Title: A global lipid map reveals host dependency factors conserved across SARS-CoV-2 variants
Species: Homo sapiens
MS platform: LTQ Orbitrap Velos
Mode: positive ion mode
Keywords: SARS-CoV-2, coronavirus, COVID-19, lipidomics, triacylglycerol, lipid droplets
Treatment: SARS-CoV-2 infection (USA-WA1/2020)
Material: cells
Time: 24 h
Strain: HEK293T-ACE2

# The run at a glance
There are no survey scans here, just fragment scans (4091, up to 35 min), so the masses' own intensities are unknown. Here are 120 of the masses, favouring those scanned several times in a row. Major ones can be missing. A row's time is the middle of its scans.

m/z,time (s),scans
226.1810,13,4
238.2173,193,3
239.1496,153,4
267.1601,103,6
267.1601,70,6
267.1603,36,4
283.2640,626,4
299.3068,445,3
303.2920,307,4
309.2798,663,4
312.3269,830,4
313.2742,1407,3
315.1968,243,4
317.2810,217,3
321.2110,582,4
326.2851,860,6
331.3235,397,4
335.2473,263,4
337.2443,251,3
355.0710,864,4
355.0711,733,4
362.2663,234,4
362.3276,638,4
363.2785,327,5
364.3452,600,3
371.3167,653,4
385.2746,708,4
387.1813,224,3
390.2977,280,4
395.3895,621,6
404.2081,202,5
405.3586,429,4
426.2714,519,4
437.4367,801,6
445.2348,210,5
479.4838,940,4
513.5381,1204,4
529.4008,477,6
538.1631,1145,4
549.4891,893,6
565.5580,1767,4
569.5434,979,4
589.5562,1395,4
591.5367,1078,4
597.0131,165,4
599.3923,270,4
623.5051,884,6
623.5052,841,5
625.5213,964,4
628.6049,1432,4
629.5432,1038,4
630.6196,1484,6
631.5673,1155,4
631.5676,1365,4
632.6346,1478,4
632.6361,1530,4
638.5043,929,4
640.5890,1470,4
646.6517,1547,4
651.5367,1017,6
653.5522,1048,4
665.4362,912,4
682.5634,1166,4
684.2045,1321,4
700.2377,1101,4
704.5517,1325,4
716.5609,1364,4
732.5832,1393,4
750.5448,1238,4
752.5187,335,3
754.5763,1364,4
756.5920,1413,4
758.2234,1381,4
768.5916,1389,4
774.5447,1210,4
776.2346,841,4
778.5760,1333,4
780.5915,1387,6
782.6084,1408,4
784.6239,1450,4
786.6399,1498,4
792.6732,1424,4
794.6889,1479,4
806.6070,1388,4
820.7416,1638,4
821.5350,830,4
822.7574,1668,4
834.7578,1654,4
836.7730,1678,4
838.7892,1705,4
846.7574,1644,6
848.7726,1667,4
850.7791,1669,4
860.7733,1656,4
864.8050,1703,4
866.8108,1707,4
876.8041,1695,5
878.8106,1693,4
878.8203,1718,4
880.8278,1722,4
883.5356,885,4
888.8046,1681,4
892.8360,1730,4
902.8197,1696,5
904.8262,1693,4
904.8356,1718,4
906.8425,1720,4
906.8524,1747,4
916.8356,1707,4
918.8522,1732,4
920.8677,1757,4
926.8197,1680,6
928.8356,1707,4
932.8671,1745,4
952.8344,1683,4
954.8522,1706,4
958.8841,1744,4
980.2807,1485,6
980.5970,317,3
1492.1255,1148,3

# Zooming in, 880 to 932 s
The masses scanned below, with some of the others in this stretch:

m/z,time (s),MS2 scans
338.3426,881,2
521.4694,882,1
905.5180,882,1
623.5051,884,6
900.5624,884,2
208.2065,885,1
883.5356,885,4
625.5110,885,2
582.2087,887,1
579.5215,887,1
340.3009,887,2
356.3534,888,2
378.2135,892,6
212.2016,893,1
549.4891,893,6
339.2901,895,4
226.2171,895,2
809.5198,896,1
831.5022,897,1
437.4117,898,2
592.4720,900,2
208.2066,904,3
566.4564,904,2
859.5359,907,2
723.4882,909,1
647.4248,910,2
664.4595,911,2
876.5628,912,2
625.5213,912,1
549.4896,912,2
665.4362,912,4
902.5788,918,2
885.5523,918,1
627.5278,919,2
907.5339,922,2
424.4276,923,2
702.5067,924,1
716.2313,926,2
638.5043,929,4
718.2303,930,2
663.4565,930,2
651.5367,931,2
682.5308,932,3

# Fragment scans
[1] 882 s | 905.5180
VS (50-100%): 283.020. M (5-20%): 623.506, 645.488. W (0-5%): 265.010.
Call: Lipid PI 38:6 (C47H79O13P, [M+Na]+); chains and positions are not fixed.
Assigned peaks: 283.020 C6H13NaO9P+ | 265.010 C6H11NaO8P+

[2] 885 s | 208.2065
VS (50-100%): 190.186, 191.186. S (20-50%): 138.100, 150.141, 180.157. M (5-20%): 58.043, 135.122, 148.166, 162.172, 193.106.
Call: Tentative composition C14H26N+. Much of the strong signal is not assigned to this ion.

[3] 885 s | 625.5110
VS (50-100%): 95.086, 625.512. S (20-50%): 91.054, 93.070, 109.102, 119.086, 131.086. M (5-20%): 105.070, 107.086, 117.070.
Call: By mass alone: 131.086 C10H11+, 119.086 C9H11+, 117.070 C9H9+, 109.102 C8H13+, 107.086 C8H11+, 105.070 C8H9+, 95.086 C7H11+, 93.070 C7H9+, 91.054 C7H7+. Often a marker: 91.054 (benzyl or tropylium); isomers are possible. Formula: undetermined. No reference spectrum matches.

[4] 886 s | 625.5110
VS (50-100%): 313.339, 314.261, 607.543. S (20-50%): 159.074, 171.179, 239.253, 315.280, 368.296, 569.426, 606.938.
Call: Tentative composition C41H67O4+. What was isolated is the M+2 isotope of that ion.

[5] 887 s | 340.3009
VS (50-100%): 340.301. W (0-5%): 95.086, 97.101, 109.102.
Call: Ion formula C24H38N+; adduct and structure open.
Assigned peaks: 340.301 precursor | 109.102 C8H13+ | 97.101 C7H13+ | 95.086 C7H11+

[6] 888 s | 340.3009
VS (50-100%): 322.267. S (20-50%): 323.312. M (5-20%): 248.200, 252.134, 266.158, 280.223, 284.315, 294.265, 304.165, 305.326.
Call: Ion formula C24H38N+; adduct and structure open. A better scan would help confirm this.
Assigned peaks: 322.267 C24H34+•

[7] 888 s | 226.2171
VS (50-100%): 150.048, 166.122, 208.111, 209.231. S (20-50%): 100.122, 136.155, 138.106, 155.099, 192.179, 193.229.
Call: Tentative composition C14H28NO+. A better scan would help confirm this. Much of the strong signal is not assigned to this ion.

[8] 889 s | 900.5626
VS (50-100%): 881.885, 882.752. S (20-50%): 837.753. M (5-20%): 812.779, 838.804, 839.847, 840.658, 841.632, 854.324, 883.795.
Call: Comes out with scan 1, and together they fit one molecule, C47H79O13P, as [M+Na]+ there and [M+NH4]+ here. So this ion is probably C47H83NO13P+.

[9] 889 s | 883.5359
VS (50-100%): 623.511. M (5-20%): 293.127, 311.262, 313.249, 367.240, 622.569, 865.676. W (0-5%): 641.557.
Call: Comes out with scan 1, and the two masses fit one molecule, C47H79O13P, as [M+Na]+ there and [M+H]+ here. Tentatively the lipid PI 38:6 (C47H79O13P, [M+H]+). A better scan would help confirm this.
Assigned peaks: 623.511 C34H71O9+ | 367.240 C21H36O3P+

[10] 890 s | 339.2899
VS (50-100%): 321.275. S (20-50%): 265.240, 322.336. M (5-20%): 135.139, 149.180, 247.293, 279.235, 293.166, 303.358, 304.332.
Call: Ion formula C21H39O3+; adduct and structure open. A better scan would help confirm this. Much of the strong signal is not assigned to this ion.

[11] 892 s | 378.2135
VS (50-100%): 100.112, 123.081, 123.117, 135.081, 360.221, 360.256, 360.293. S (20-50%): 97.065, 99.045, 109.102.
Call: By mass alone: 135.081 C9H11O+, 123.117 C9H15+, 123.081 C8H11O+, 109.102 C8H13+, 100.112 C6H14N+, 99.045 C5H7O2+, 97.065 C6H9O+. Formula: undetermined. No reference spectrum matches.

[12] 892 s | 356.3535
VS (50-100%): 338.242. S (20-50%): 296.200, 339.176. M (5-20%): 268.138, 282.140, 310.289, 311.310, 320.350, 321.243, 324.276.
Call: Tentative composition C22H46NO2+. Much of the strong signal is not assigned to this ion.

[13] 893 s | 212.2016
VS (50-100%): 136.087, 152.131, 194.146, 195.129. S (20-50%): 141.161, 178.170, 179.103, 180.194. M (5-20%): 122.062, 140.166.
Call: Tentative composition C13H26NO+. Much of the strong signal is not assigned to this ion.

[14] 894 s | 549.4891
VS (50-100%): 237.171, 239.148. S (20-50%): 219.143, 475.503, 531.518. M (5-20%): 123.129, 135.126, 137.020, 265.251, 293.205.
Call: Ion formula C35H65O4+; adduct and structure open. A better scan would help confirm this. Much of the strong signal is not assigned to this ion.

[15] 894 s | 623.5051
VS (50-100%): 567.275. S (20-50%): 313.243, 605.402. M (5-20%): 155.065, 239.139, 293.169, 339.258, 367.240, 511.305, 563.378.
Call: Ion formula C41H67O4+; adduct and structure open. A better scan would help confirm this. Much of the strong signal is not assigned to this ion.

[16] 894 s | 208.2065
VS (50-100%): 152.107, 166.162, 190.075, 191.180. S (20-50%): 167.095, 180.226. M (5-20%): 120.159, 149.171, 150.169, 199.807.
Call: Tentative composition C14H26N+. Much of the strong signal is not assigned to this ion.

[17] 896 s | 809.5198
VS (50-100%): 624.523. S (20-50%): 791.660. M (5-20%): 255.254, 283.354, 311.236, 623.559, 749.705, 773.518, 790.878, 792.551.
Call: Tentative composition C41H78O13P+. This ion alone may not settle the call.

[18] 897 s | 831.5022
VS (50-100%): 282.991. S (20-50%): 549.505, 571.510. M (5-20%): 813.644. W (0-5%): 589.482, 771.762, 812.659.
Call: Tentative composition C41H77NaO13P+. A better scan would help confirm this.

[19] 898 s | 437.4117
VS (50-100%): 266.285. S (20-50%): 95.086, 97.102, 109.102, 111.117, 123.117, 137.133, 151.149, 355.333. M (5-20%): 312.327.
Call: Tentative composition C27H53N2O2+.
Assigned peaks: 355.333 C21H43N2O2+ (C6H10 lost) | 312.327 C20H42NO+ | 266.285 C18H36N+ | 151.149 C11H19+ | 137.133 C10H17+ | 123.117 C9H15+ | 111.117 C8H15+ | 109.102 C8H13+ | 97.102 C7H13+ | 95.086 C7H11+

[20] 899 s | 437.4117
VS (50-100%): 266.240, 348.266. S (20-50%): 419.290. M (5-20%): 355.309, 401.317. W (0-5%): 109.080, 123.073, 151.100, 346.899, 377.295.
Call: Tentative composition C27H53N2O2+. A better scan would help confirm this. Much of the strong signal is not assigned to this ion.

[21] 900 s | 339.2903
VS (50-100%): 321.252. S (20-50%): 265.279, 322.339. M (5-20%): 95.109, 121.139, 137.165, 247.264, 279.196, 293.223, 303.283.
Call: Ion formula C21H39O3+; adduct and structure open. A better scan would help confirm this. Much of the strong signal is not assigned to this ion.

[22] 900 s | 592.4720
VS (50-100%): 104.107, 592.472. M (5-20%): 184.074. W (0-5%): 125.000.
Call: Likely formula C32H66NO6P ([M+H]+, ion C32H67NO6P+).
Assigned peaks: 592.472 precursor | 184.074 C5H15NO4P+ | 104.107 C5H14NO+

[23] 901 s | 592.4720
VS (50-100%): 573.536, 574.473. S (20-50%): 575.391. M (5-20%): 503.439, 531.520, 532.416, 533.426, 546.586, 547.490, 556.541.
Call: Ion formula C32H67NO6P+; adduct and structure open. A better scan would help confirm this. Much of the strong signal is not assigned to this ion.

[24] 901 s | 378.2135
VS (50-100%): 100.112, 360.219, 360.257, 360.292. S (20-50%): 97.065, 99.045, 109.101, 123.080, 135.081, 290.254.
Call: By mass alone: 109.101 C8H13+, 100.112 C6H14N+, 99.045 C5H7O2+. Formula: undetermined. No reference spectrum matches.

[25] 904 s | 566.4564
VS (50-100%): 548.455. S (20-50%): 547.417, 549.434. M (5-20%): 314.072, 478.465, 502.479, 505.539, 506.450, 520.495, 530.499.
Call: Ion formula C30H65NO6P+; adduct and structure open. A better scan would help confirm this. Much of the strong signal is not assigned to this ion.

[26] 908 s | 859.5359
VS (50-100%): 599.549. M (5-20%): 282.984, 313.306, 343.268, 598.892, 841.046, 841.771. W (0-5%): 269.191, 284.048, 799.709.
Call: Tentative composition C45H80O13P+. A better scan would help confirm this.

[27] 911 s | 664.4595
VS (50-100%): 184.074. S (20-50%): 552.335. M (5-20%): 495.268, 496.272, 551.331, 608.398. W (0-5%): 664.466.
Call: Mass differences fit C4H8 to 608.398. Formula candidates: C41H62NO6+, score 0.58. Assuming C41H62NO6+: fragment formulas: 608.398 C37H54NO6+, 552.335 C33H46NO6+, 496.272 C29H38NO6+. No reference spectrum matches.

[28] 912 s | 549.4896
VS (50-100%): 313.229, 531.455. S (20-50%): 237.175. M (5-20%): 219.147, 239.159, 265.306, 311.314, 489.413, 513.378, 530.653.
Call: Tentative composition C35H65O4+. A better scan would help confirm this. Much of the strong signal is not assigned to this ion.

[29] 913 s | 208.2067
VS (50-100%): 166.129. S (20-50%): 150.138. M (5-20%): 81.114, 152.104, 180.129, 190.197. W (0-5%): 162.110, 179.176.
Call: Tentative composition C14H26N+. Much of the strong signal is not assigned to this ion.

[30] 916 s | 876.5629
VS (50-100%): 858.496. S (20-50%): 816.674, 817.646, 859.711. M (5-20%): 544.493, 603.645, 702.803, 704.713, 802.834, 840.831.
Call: Tentative composition C45H83NO13P+. Much of the strong signal is not assigned to this ion.

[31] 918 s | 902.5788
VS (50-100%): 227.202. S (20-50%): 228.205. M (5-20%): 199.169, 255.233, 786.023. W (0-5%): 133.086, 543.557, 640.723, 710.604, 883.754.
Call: Tentatively the lipid PI 38:5 (C47H81O13P, [M+NH4]+). A better scan would help confirm this.
Assigned peaks: 255.233 C16H31O2+ | 227.202 C14H27O2+

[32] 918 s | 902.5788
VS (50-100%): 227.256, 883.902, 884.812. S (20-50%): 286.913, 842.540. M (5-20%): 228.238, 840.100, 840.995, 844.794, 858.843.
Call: Tentative composition C47H85NO13P+. A better scan would help confirm this. Much of the strong signal is not assigned to this ion.

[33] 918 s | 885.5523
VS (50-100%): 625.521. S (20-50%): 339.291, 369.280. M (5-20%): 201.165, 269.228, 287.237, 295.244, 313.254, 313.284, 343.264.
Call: Likely the lipid PI 38:5 (C47H81O13P, [M+H]+). A better scan would help confirm this.
Assigned peaks: 369.280 C25H37O2+ | 343.264 C23H35O2+ | 339.291 C21H39O3+ | 313.254 C22H33O+ | 295.244 C22H31+ | 269.228 C20H29+ | 201.165 C15H21+

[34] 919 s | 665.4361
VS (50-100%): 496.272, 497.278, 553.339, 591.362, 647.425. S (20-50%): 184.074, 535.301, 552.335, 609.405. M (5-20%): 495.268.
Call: Mass differences fit H2O to 647.425. Formula candidates: C34H62N2NaO9+, score 0.11. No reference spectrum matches.

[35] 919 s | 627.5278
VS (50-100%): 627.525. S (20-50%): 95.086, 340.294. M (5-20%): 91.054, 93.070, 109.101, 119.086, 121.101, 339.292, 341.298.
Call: By mass alone: 121.101 C9H13+, 119.086 C9H11+, 109.101 C8H13+, 95.086 C7H11+, 93.070 C7H9+, 91.054 C7H7+. Often a marker: 91.054 (benzyl or tropylium); isomers are possible. Formula: undetermined. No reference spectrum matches.

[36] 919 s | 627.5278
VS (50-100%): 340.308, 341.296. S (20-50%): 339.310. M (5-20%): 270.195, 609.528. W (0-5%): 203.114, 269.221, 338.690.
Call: Tentative composition C41H69O4+. What was isolated is the M+2 isotope of that ion.

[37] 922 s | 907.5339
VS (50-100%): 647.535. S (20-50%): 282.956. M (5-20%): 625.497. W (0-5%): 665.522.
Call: Appears at about the same time as scan 33, and together they fit one molecule, C47H81O13P, as [M+H]+ there and [M+Na]+ here. That would make the ion C47H81NaO13P+.

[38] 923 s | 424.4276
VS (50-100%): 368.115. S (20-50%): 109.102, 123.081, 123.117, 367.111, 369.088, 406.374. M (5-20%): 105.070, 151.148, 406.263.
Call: By mass alone: 151.148 C11H19+, 123.117 C9H15+, 123.081 C8H11O+, 109.102 C8H13+, 105.070 C8H9+. Formula: undetermined. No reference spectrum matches.

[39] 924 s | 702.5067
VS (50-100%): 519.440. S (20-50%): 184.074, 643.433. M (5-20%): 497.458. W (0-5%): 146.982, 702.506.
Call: Tentatively the lipid PC O-28:0;O (C36H74NO8P, [M+Na]+).
Assigned peaks: 702.506 precursor | 643.433 C33H65NaO8P+ (C3H9N lost) | 519.440 C31H60NaO4+ | 497.458 C31H61O4+ | 146.982 C2H5NaO4P+

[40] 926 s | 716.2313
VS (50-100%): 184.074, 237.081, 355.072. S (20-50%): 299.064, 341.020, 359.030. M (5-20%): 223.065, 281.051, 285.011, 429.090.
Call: Formula: undetermined. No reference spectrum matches.

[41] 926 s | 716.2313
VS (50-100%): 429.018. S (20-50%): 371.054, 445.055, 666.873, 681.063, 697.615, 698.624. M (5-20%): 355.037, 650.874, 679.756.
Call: Likely siloxane background ion. A better scan would help confirm this.

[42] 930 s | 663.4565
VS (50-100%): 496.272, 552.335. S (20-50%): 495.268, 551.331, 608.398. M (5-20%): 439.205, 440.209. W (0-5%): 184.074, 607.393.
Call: Likely Tris(2,4-di-tert-butylphenyl)phosphate, CC(C)(C)c1ccc(OP(=O)(Oc2ccc(C(C)(C)C)cc2C(C)(C)C)Oc2ccc(C(C)(C)C)cc2C(C)(C)C)c(C(C)(C)C)c1 (C42H63O4P, [M+H]+).

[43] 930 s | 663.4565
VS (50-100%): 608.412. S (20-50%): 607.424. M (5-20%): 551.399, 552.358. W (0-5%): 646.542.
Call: Ion formula C42H64O4P+; adduct and structure open. A better scan would help confirm this.

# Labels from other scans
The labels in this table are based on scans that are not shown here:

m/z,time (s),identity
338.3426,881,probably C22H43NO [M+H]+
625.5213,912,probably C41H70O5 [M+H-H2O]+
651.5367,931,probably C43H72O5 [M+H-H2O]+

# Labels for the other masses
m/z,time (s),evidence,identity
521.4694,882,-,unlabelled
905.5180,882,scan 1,"PI 38:6, C47H79O13P [M+Na]+"
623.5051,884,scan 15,probably C41H67O4+ (the spectrum may be mixed)
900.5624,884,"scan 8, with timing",probably [M+NH4]+ of the molecule that gives 905.5180 (PI 38:6)
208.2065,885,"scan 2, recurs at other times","tentatively C14H26N+ (the spectrum may be mixed) (perhaps background, or a peak's tail)"
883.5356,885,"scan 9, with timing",probably [M+H]+ of the molecule that gives 905.5180 (PI 38:6)
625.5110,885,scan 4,perhaps an isotope peak of C41H67O4+
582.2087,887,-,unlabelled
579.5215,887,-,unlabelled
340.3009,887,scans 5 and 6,C24H38N+
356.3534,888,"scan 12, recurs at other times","tentatively C22H46NO2+ (the spectrum may be mixed) (perhaps background, or a peak's tail)"
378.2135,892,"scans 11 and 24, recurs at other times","unlabelled (perhaps background, or a peak's tail)"
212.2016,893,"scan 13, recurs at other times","tentatively C13H26NO+ (the spectrum may be mixed) (perhaps background, or a peak's tail)"
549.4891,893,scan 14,probably C35H65O4+ (the spectrum may be mixed)
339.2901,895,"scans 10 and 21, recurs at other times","probably C21H39O3+ (the spectrum may be mixed) (perhaps background, or a peak's tail)"
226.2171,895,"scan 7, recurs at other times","tentatively C14H28NO+ (the spectrum may be mixed) (perhaps background, or a peak's tail)"
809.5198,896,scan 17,tentatively C41H78O13P+
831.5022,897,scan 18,tentatively C41H77NaO13P+
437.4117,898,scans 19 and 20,tentatively C27H53N2O2+
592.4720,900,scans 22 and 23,probably C32H66NO6P [M+H]+
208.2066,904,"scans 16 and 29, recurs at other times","tentatively C14H26N+ (the spectrum may be mixed) (perhaps background, or a peak's tail)"
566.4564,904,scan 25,probably C30H65NO6P+ (the spectrum may be mixed)
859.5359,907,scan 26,tentatively C45H80O13P+
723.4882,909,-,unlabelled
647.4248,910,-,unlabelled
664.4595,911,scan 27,unlabelled
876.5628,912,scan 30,tentatively C45H83NO13P+ (the spectrum may be mixed)
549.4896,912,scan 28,tentatively C35H65O4+ (the spectrum may be mixed)
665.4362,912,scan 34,unlabelled
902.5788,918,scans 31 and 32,"tentatively PI 38:5, C47H81O13P [M+NH4]+"
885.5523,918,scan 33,"likely PI 38:5, C47H81O13P [M+H]+"
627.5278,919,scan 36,perhaps an isotope peak of C41H69O4+
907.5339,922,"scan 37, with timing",probably [M+Na]+ of the molecule that gives 885.5523 (likely PI 38:5)
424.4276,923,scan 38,unlabelled
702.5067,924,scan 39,"tentatively PC O-28:0;O, C36H74NO8P [M+Na]+"
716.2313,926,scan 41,probably a siloxane background ion
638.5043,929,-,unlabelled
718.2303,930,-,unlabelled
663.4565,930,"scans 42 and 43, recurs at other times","likely Tris(2,4-di-tert-butylphenyl)phosphate, C42H63O4P [M+H]+, usually a lab contaminant (perhaps background, or a peak's tail)"
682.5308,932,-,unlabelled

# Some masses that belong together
- At 882 s, 3 masses probably come from one molecule, PI 38:6 (C47H79O13P): 905.5180 [M+Na]+, 883.5356 [M+H]+ and 900.5624 [M+NH4]+.
- At 918 s, 2 masses probably come from one molecule, likely PI 38:5 (C47H81O13P): 885.5523 [M+H]+ and 907.5339 [M+Na]+.